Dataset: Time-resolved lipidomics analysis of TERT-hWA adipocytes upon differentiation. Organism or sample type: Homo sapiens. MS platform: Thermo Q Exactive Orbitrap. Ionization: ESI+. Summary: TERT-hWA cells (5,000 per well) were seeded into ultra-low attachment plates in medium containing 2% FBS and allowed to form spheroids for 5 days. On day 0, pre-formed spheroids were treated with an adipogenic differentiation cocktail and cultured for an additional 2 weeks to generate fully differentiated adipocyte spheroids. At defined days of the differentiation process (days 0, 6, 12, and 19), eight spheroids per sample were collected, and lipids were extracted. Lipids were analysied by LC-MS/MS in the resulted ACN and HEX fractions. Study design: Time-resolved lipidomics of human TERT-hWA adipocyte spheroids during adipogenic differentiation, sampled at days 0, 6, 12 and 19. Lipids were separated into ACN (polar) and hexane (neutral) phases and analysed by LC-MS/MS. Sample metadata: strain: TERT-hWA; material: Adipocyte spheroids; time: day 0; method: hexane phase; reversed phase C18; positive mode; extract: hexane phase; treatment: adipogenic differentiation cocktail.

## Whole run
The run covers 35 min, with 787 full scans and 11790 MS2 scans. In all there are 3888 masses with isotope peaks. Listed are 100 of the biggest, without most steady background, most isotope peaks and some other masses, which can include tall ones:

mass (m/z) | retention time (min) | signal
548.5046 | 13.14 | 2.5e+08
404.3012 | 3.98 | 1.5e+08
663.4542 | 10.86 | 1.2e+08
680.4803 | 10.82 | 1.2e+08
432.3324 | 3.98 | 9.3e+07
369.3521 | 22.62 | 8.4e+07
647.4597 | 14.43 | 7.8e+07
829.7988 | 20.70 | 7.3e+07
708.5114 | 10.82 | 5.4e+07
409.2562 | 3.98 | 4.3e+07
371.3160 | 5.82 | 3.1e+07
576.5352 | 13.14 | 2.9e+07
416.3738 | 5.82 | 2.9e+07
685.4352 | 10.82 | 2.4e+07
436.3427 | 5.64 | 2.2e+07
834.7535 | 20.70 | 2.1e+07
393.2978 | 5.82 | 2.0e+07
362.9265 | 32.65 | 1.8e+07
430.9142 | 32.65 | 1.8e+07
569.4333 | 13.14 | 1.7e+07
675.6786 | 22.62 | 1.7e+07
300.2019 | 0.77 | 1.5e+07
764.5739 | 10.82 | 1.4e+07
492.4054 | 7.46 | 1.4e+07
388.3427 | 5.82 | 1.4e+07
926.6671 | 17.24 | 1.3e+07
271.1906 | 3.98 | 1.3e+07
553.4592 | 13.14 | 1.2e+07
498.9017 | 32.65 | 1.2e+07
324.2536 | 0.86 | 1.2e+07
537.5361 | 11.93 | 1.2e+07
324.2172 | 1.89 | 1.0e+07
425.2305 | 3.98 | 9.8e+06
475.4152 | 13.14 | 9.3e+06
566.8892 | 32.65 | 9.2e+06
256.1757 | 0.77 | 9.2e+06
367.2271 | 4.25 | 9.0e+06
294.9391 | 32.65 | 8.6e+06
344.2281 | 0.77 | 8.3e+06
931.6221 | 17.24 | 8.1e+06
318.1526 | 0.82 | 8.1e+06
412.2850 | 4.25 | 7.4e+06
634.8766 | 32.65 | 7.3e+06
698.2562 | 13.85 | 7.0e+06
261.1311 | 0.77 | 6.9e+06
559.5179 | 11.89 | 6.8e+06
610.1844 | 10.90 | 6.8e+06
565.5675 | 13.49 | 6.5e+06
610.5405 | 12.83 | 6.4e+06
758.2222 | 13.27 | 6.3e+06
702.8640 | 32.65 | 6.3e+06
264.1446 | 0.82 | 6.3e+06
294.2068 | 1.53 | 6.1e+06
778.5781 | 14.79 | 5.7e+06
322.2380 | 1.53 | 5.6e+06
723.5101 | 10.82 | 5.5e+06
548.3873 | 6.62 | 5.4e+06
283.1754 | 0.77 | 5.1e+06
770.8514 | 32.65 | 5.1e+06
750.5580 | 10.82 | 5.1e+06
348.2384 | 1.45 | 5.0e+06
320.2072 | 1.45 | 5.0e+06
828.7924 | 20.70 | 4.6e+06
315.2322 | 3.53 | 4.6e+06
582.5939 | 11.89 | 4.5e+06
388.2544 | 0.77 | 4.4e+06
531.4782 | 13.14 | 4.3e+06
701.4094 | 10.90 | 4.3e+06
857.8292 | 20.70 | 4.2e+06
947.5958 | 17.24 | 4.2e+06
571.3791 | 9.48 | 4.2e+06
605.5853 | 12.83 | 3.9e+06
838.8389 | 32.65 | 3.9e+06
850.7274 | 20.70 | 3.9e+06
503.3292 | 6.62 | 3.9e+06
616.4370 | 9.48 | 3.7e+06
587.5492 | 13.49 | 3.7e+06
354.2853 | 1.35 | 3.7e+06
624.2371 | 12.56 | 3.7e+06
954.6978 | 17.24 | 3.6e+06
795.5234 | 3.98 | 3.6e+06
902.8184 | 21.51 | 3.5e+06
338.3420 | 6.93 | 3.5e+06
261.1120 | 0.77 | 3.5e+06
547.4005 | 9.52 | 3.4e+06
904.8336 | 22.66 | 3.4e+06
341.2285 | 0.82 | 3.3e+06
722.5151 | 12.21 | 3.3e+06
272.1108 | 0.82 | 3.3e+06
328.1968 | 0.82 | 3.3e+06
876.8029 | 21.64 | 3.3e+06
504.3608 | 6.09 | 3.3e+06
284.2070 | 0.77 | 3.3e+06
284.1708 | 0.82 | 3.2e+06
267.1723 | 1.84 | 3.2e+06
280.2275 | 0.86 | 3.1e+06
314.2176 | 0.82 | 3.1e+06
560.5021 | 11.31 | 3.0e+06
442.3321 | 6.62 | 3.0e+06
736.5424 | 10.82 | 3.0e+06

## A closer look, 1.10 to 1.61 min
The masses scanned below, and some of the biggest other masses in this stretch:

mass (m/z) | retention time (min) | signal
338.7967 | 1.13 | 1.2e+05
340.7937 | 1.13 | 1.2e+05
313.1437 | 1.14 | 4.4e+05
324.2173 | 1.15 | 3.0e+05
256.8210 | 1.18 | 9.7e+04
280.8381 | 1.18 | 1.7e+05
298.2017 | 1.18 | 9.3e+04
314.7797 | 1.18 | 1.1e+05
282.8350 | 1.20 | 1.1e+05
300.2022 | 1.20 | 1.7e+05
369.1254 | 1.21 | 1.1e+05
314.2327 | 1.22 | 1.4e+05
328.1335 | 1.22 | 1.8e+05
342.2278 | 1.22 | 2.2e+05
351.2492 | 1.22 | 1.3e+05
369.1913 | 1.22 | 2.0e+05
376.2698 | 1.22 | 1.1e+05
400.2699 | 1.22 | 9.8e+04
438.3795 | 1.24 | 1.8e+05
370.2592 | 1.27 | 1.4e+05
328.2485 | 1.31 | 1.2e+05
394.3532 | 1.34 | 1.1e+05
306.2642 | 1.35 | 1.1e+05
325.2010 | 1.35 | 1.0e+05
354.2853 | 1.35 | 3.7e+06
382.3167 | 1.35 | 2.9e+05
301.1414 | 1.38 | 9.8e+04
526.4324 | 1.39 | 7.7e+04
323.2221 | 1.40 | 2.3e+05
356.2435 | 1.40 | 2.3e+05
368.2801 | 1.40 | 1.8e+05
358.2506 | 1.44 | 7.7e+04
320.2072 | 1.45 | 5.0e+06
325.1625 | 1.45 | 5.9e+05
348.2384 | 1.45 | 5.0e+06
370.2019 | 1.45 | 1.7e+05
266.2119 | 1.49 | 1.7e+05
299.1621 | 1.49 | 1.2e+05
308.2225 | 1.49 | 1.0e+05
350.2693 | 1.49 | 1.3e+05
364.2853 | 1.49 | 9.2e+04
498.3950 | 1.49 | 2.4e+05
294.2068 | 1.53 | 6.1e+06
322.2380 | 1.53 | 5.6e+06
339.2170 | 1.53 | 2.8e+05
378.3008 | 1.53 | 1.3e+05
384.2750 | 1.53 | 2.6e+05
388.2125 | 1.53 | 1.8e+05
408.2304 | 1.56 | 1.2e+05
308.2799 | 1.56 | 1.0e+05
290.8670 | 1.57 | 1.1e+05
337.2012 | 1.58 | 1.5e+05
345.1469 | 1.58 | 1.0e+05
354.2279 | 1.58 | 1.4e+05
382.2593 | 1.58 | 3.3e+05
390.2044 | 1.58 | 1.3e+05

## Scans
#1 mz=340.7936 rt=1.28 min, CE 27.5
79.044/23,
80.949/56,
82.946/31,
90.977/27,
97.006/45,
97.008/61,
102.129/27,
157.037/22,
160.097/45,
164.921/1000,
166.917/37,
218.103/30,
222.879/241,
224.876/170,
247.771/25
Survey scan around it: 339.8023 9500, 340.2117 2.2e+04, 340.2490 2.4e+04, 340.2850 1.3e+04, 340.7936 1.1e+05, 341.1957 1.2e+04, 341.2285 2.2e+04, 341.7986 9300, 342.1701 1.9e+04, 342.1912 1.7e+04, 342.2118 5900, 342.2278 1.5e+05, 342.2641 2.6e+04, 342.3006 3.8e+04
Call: Likely inorganic or metal-containing ion. (p = 0.80)

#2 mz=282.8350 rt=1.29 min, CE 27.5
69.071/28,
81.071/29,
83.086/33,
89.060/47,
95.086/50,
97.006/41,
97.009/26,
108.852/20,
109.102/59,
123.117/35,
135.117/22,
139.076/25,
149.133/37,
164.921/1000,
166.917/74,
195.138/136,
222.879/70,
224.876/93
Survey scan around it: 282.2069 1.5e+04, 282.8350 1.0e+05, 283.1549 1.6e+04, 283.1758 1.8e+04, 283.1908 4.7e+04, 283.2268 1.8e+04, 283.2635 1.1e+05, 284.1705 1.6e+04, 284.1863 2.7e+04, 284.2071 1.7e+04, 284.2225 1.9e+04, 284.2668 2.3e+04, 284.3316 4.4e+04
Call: Likely inorganic or metal-containing ion. (p = 0.80) The spectrum may be mixed.

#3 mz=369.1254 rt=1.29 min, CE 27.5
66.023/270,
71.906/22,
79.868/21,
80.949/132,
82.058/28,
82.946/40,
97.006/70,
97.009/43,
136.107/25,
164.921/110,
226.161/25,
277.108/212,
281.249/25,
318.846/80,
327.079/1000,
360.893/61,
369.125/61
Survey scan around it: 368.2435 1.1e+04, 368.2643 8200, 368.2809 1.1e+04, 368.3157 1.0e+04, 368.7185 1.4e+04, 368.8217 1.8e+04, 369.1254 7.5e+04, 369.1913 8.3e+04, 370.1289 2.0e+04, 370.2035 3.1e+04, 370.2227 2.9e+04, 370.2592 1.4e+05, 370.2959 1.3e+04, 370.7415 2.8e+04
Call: [M+H]+ of C21H21O4P, probably 2-Isopropylphenyl diphenyl phosphate, CC(C)c1ccccc1OP(=O)(Oc1ccccc1)Oc1ccccc1. (p = 0.77) The spectrum may be mixed.
Ranked candidates for C21H21O4P [M+H]+:
2-Isopropylphenyl diphenyl phosphate, CC(C)c1ccccc1OP(=O)(Oc1ccccc1)Oc1ccccc1 (0.77)
other (0.23)
Assigned peaks:
327.079: C18H16O4P+ (C3H6 lost)
369.125: precursor

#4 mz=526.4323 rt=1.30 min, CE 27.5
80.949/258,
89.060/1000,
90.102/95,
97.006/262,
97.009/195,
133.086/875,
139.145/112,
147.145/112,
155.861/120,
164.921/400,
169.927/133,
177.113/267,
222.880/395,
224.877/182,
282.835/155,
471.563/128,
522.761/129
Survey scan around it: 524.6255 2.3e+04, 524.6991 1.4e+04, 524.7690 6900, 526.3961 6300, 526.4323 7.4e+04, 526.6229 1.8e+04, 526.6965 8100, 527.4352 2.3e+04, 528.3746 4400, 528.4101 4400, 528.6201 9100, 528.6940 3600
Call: Composition C27H60NO8+; not identified further. This scan alone may not settle the call. Much of the strong signal is not assigned to this ion.

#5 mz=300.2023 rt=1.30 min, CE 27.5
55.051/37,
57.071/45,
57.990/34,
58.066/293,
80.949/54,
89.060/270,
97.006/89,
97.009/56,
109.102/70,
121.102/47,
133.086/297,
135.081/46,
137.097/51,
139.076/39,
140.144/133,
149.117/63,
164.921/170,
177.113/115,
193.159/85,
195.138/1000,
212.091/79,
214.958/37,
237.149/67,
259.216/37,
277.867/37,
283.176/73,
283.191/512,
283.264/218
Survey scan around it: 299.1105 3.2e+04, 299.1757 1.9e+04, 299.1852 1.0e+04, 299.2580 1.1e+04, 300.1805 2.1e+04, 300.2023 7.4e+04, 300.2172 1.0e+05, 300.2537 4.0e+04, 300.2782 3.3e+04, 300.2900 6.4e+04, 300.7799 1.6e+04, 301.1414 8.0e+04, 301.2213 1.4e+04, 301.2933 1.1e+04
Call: Ion formula probably C12H30NO7+. Much of the strong signal is not assigned to this ion. The spectrum may be mixed.

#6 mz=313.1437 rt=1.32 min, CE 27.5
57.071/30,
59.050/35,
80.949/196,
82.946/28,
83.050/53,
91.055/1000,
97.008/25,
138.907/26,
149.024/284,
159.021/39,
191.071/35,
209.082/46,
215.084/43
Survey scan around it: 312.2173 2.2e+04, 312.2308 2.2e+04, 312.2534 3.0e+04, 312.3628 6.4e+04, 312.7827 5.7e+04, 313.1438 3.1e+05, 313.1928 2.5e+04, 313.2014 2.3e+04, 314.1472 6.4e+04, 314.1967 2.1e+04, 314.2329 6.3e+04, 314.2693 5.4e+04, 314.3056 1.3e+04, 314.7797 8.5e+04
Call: [M+H]+ of C19H20O4; probably Benzyl butyl phthalate, CCCCOC(=O)c1ccccc1C(=O)OCc1ccccc1 or a near isomer. (p = 0.81). Class: Benzene and substituted derivatives.
Assigned peaks:
83.050: C5H7O+
91.055: C7H7+
149.024: C8H5O3+
209.082: C11H13O4+

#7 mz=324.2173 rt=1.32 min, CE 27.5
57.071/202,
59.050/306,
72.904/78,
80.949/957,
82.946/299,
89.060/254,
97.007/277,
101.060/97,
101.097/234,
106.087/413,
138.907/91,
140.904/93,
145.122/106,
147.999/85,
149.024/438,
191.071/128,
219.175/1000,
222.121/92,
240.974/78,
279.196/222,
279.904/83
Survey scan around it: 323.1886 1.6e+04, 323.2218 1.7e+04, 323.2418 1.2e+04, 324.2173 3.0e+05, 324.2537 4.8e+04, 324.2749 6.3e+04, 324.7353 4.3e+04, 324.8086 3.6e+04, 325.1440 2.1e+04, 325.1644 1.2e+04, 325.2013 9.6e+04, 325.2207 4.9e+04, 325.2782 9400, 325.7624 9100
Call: Ion formula probably C18H30NO4+. (p = 0.59).
Assigned peaks:
57.071: C4H9+
59.050: C3H7O+
101.060: C5H9O2+
101.097: C6H13O+
145.122: C8H17O2+
149.024: C8H5O3+
219.175: C15H23O+
279.196: C17H27O3+ (CH3NO lost)

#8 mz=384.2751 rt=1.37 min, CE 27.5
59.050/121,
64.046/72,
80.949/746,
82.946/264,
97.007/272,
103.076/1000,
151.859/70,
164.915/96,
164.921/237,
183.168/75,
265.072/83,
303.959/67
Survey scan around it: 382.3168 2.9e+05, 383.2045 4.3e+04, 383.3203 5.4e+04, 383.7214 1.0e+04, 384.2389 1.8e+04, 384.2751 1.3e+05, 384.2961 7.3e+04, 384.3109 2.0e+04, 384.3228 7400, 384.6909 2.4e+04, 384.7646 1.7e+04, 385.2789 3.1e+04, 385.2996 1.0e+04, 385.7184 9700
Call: Ion formula probably C21H38NO5+. This ion alone may not settle the call. Much of the strong signal is not assigned to this ion. The spectrum may be mixed.

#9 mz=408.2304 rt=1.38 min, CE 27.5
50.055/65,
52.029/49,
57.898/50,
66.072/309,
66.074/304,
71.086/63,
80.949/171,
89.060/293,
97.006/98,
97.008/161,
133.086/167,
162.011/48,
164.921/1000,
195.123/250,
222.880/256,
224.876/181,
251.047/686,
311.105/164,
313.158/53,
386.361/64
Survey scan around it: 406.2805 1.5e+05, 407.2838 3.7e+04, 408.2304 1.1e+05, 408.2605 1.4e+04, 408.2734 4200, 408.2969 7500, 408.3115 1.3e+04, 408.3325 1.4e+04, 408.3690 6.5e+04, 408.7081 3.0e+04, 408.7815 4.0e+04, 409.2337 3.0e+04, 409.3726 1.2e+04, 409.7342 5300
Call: Small ions: 133.086 C6H13O3+, 89.060 C4H9O2+. Commonly read as 133.086 (polyethylene glycol unit), 89.060 (polyethylene glycol unit), though other structures fit. Formula: undetermined. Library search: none. The spectrum may be mixed.

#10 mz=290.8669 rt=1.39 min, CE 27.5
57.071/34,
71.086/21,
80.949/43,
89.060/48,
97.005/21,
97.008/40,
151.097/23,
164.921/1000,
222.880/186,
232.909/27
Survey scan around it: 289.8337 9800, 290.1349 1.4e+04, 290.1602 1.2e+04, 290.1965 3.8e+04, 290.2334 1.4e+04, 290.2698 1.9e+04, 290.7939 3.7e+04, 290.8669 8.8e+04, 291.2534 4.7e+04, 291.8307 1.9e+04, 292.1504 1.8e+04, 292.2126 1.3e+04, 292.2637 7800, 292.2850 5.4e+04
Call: Likely inorganic or metal-containing ion. (p = 0.80) The spectrum may be mixed.

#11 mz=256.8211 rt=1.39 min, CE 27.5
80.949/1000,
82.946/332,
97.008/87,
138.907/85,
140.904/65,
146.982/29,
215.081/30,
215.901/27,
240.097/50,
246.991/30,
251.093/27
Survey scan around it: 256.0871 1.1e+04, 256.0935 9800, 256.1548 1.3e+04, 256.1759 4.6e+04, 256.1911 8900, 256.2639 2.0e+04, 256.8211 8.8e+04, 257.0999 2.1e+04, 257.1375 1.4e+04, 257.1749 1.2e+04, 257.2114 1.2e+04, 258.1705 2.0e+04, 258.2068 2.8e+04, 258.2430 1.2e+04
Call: Likely inorganic or metal-containing ion. (p = 0.80) The spectrum may be mixed.

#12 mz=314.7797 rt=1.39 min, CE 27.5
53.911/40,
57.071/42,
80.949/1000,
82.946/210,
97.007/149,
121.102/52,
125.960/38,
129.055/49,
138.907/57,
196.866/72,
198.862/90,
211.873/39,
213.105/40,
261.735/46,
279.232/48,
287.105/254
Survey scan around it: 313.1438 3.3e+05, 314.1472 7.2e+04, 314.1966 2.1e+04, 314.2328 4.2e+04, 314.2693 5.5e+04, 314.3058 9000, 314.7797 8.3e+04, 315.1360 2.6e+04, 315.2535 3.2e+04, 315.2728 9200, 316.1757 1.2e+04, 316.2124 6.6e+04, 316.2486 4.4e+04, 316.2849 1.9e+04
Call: Likely inorganic or metal-containing ion. (p = 0.80) The spectrum may be mixed.

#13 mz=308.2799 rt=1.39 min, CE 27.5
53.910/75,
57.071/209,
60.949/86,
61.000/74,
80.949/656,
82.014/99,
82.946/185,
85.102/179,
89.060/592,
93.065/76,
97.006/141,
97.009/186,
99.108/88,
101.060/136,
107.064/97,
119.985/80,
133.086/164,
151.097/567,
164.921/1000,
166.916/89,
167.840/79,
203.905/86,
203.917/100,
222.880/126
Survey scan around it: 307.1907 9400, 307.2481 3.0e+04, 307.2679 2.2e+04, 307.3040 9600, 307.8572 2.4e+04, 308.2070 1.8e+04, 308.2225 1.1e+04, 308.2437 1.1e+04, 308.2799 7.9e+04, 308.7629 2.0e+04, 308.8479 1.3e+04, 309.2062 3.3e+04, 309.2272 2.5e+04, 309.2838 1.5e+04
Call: Likely formula C16H34O4 ([M+NH4]+, ion C16H38NO4+). Much of the strong signal is not assigned to this ion. The spectrum may be mixed.

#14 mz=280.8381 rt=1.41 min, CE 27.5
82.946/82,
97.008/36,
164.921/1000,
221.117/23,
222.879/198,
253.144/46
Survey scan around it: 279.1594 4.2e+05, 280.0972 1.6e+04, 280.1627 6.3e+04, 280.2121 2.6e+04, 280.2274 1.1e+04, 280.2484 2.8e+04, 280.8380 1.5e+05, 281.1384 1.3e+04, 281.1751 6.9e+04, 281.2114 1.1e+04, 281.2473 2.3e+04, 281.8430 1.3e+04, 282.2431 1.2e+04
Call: Likely inorganic or metal-containing ion. (p = 0.80)

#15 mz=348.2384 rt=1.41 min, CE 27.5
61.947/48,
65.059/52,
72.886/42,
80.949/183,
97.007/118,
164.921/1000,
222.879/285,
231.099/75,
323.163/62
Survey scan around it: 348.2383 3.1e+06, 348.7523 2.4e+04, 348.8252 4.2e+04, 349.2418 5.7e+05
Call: Ion formula probably C17H34NO6+. The call may need more than this one scan. Much of the strong signal is not assigned to this ion.

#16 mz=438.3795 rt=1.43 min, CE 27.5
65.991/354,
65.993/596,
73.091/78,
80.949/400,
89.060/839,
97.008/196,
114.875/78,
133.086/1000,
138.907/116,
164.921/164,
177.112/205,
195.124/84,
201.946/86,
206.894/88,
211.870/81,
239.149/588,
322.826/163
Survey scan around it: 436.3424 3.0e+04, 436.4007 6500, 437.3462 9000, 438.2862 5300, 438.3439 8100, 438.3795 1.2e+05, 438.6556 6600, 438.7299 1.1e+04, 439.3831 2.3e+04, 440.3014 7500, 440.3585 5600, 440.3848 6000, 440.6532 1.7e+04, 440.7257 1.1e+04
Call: Ion formula probably C23H52NO6+. (p = 0.51).
Ranked candidates for C23H48O6 [M+NH4]+:
2-[2-[2-[2-(2-tridecoxyethoxy)ethoxy]ethoxy]ethoxy]ethanol, CCCCCCCCCCCCCOCCOCCOCCOCCOCCO (0.13)
other (0.87)
Assigned peaks:
195.124: C8H19O5+
239.149: C10H23O6+

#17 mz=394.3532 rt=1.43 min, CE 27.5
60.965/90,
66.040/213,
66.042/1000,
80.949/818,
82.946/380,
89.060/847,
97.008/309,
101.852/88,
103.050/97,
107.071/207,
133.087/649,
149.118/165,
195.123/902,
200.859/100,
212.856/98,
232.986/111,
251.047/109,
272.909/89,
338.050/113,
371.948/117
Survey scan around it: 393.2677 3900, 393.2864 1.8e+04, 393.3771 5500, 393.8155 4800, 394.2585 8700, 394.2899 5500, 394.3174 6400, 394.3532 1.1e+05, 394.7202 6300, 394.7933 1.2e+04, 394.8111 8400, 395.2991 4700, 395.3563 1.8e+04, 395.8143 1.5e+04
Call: Ion formula probably C21H48NO5+. The call may need more than this one scan. Much of the strong signal is not assigned to this ion.

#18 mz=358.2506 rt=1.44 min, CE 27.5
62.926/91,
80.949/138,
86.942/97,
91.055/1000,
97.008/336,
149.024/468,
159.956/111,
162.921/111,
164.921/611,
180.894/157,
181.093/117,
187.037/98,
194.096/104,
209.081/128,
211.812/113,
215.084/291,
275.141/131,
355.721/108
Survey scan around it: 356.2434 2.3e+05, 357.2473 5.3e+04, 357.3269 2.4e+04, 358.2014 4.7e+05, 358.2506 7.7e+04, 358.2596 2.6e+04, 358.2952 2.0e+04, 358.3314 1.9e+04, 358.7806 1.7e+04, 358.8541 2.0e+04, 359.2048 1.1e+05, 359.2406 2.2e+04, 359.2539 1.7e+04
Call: Ion formula probably C19H34NO5+. What was isolated is the M+2 isotope of that ion. The spectrum may be mixed.

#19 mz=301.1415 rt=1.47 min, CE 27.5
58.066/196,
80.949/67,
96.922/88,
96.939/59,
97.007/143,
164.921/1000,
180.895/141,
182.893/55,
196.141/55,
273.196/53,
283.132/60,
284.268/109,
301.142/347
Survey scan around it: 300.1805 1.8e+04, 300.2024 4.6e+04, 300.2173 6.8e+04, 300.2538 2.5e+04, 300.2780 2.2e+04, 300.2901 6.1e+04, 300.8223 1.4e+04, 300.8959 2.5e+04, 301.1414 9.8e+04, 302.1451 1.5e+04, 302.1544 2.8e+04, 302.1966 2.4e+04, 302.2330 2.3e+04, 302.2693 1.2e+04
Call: Composition C16H22NaO4+; not identified further. This ion alone may not settle the call. Much of the strong signal is not assigned to this ion.

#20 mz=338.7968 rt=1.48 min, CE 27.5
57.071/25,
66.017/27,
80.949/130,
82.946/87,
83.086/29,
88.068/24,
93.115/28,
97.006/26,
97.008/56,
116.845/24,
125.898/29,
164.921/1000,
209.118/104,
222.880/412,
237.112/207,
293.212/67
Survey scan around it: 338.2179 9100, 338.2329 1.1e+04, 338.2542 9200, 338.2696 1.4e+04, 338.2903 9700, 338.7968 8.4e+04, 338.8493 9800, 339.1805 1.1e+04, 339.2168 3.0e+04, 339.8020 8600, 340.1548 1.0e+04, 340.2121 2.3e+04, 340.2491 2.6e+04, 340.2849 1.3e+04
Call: Likely inorganic or metal-containing ion. (p = 0.80)

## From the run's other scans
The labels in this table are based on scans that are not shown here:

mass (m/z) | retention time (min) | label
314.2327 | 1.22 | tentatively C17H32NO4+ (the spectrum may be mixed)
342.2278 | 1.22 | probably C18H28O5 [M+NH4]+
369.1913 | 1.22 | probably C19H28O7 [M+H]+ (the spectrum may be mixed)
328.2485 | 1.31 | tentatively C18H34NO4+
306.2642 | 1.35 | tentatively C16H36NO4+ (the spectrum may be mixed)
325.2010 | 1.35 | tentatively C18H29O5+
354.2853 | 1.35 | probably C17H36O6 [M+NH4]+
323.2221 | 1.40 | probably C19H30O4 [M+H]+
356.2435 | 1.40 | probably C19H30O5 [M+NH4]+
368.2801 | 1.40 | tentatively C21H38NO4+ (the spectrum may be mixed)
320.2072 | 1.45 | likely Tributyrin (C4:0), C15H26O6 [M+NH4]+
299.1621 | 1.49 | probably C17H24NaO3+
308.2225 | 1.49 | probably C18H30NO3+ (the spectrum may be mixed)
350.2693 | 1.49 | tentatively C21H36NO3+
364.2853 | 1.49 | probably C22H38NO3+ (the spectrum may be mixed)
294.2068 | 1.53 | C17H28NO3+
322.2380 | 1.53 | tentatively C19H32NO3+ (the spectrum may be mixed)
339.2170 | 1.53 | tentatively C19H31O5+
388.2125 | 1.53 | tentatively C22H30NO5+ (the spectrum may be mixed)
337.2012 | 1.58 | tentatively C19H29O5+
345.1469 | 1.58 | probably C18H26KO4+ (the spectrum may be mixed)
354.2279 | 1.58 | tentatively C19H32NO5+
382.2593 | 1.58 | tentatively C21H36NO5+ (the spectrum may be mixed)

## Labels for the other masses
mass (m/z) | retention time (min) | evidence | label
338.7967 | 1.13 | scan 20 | probably an inorganic or metal-containing ion
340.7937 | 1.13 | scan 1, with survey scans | probably an isotope peak of 338.7967
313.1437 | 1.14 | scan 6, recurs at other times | likely Benzyl butyl phthalate or an isomer, C19H20O4 [M+H]+, usually a lab contaminant (perhaps background, or a peak's tail)
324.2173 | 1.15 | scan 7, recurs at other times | tentatively C18H30NO4+ (perhaps background, or a peak's tail)
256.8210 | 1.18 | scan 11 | probably an inorganic or metal-containing ion
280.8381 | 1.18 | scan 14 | probably an inorganic or metal-containing ion
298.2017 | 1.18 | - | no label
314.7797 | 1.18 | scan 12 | probably an inorganic or metal-containing ion
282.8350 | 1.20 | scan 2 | probably an inorganic or metal-containing ion
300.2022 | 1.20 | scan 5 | tentatively C12H30NO7+ (the spectrum may be mixed)
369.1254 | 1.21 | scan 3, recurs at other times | likely 2-Isopropylphenyl diphenyl phosphate, C21H21O4P [M+H]+ (the spectrum may be mixed), usually a lab contaminant (perhaps background, or a peak's tail)
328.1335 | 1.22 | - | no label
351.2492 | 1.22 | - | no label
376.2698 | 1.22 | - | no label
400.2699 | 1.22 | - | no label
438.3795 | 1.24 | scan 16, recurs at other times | tentatively C23H52NO6+ (perhaps background, or a peak's tail)
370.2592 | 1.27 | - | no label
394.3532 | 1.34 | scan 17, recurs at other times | tentatively C21H48NO5+ (the spectrum may be mixed) (perhaps background, or a peak's tail)
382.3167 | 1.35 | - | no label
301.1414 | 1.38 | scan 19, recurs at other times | probably C16H22NaO4+ (the spectrum may be mixed) (perhaps background, or a peak's tail)
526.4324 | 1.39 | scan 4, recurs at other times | probably C27H60NO8+ (the spectrum may be mixed) (perhaps background, or a peak's tail)
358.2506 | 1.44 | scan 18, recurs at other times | perhaps an isotope peak of C19H34NO5+ (perhaps background, or a peak's tail)
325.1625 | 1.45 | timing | probably [M+Na]+ of the molecule that gives 320.2072 (likely Tributyrin (C4:0))
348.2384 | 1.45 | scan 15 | tentatively C17H34NO6+ (the spectrum may be mixed)
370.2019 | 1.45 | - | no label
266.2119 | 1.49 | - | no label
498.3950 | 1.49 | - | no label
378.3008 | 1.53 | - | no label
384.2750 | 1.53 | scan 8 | tentatively C21H38NO5+ (the spectrum may be mixed)
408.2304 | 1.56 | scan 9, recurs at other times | no label (perhaps background, or a peak's tail)
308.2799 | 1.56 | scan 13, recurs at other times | probably C16H34O4 [M+NH4]+ (the spectrum may be mixed) (perhaps background, or a peak's tail)
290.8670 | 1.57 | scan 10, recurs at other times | probably an inorganic or metal-containing ion (perhaps background, or a peak's tail)
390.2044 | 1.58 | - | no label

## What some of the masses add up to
- At 1.45 min, 2 masses probably come from one molecule, likely Tributyrin (C4:0) (C15H26O6): 320.2072 [M+NH4]+ and 325.1625 [M+Na]+.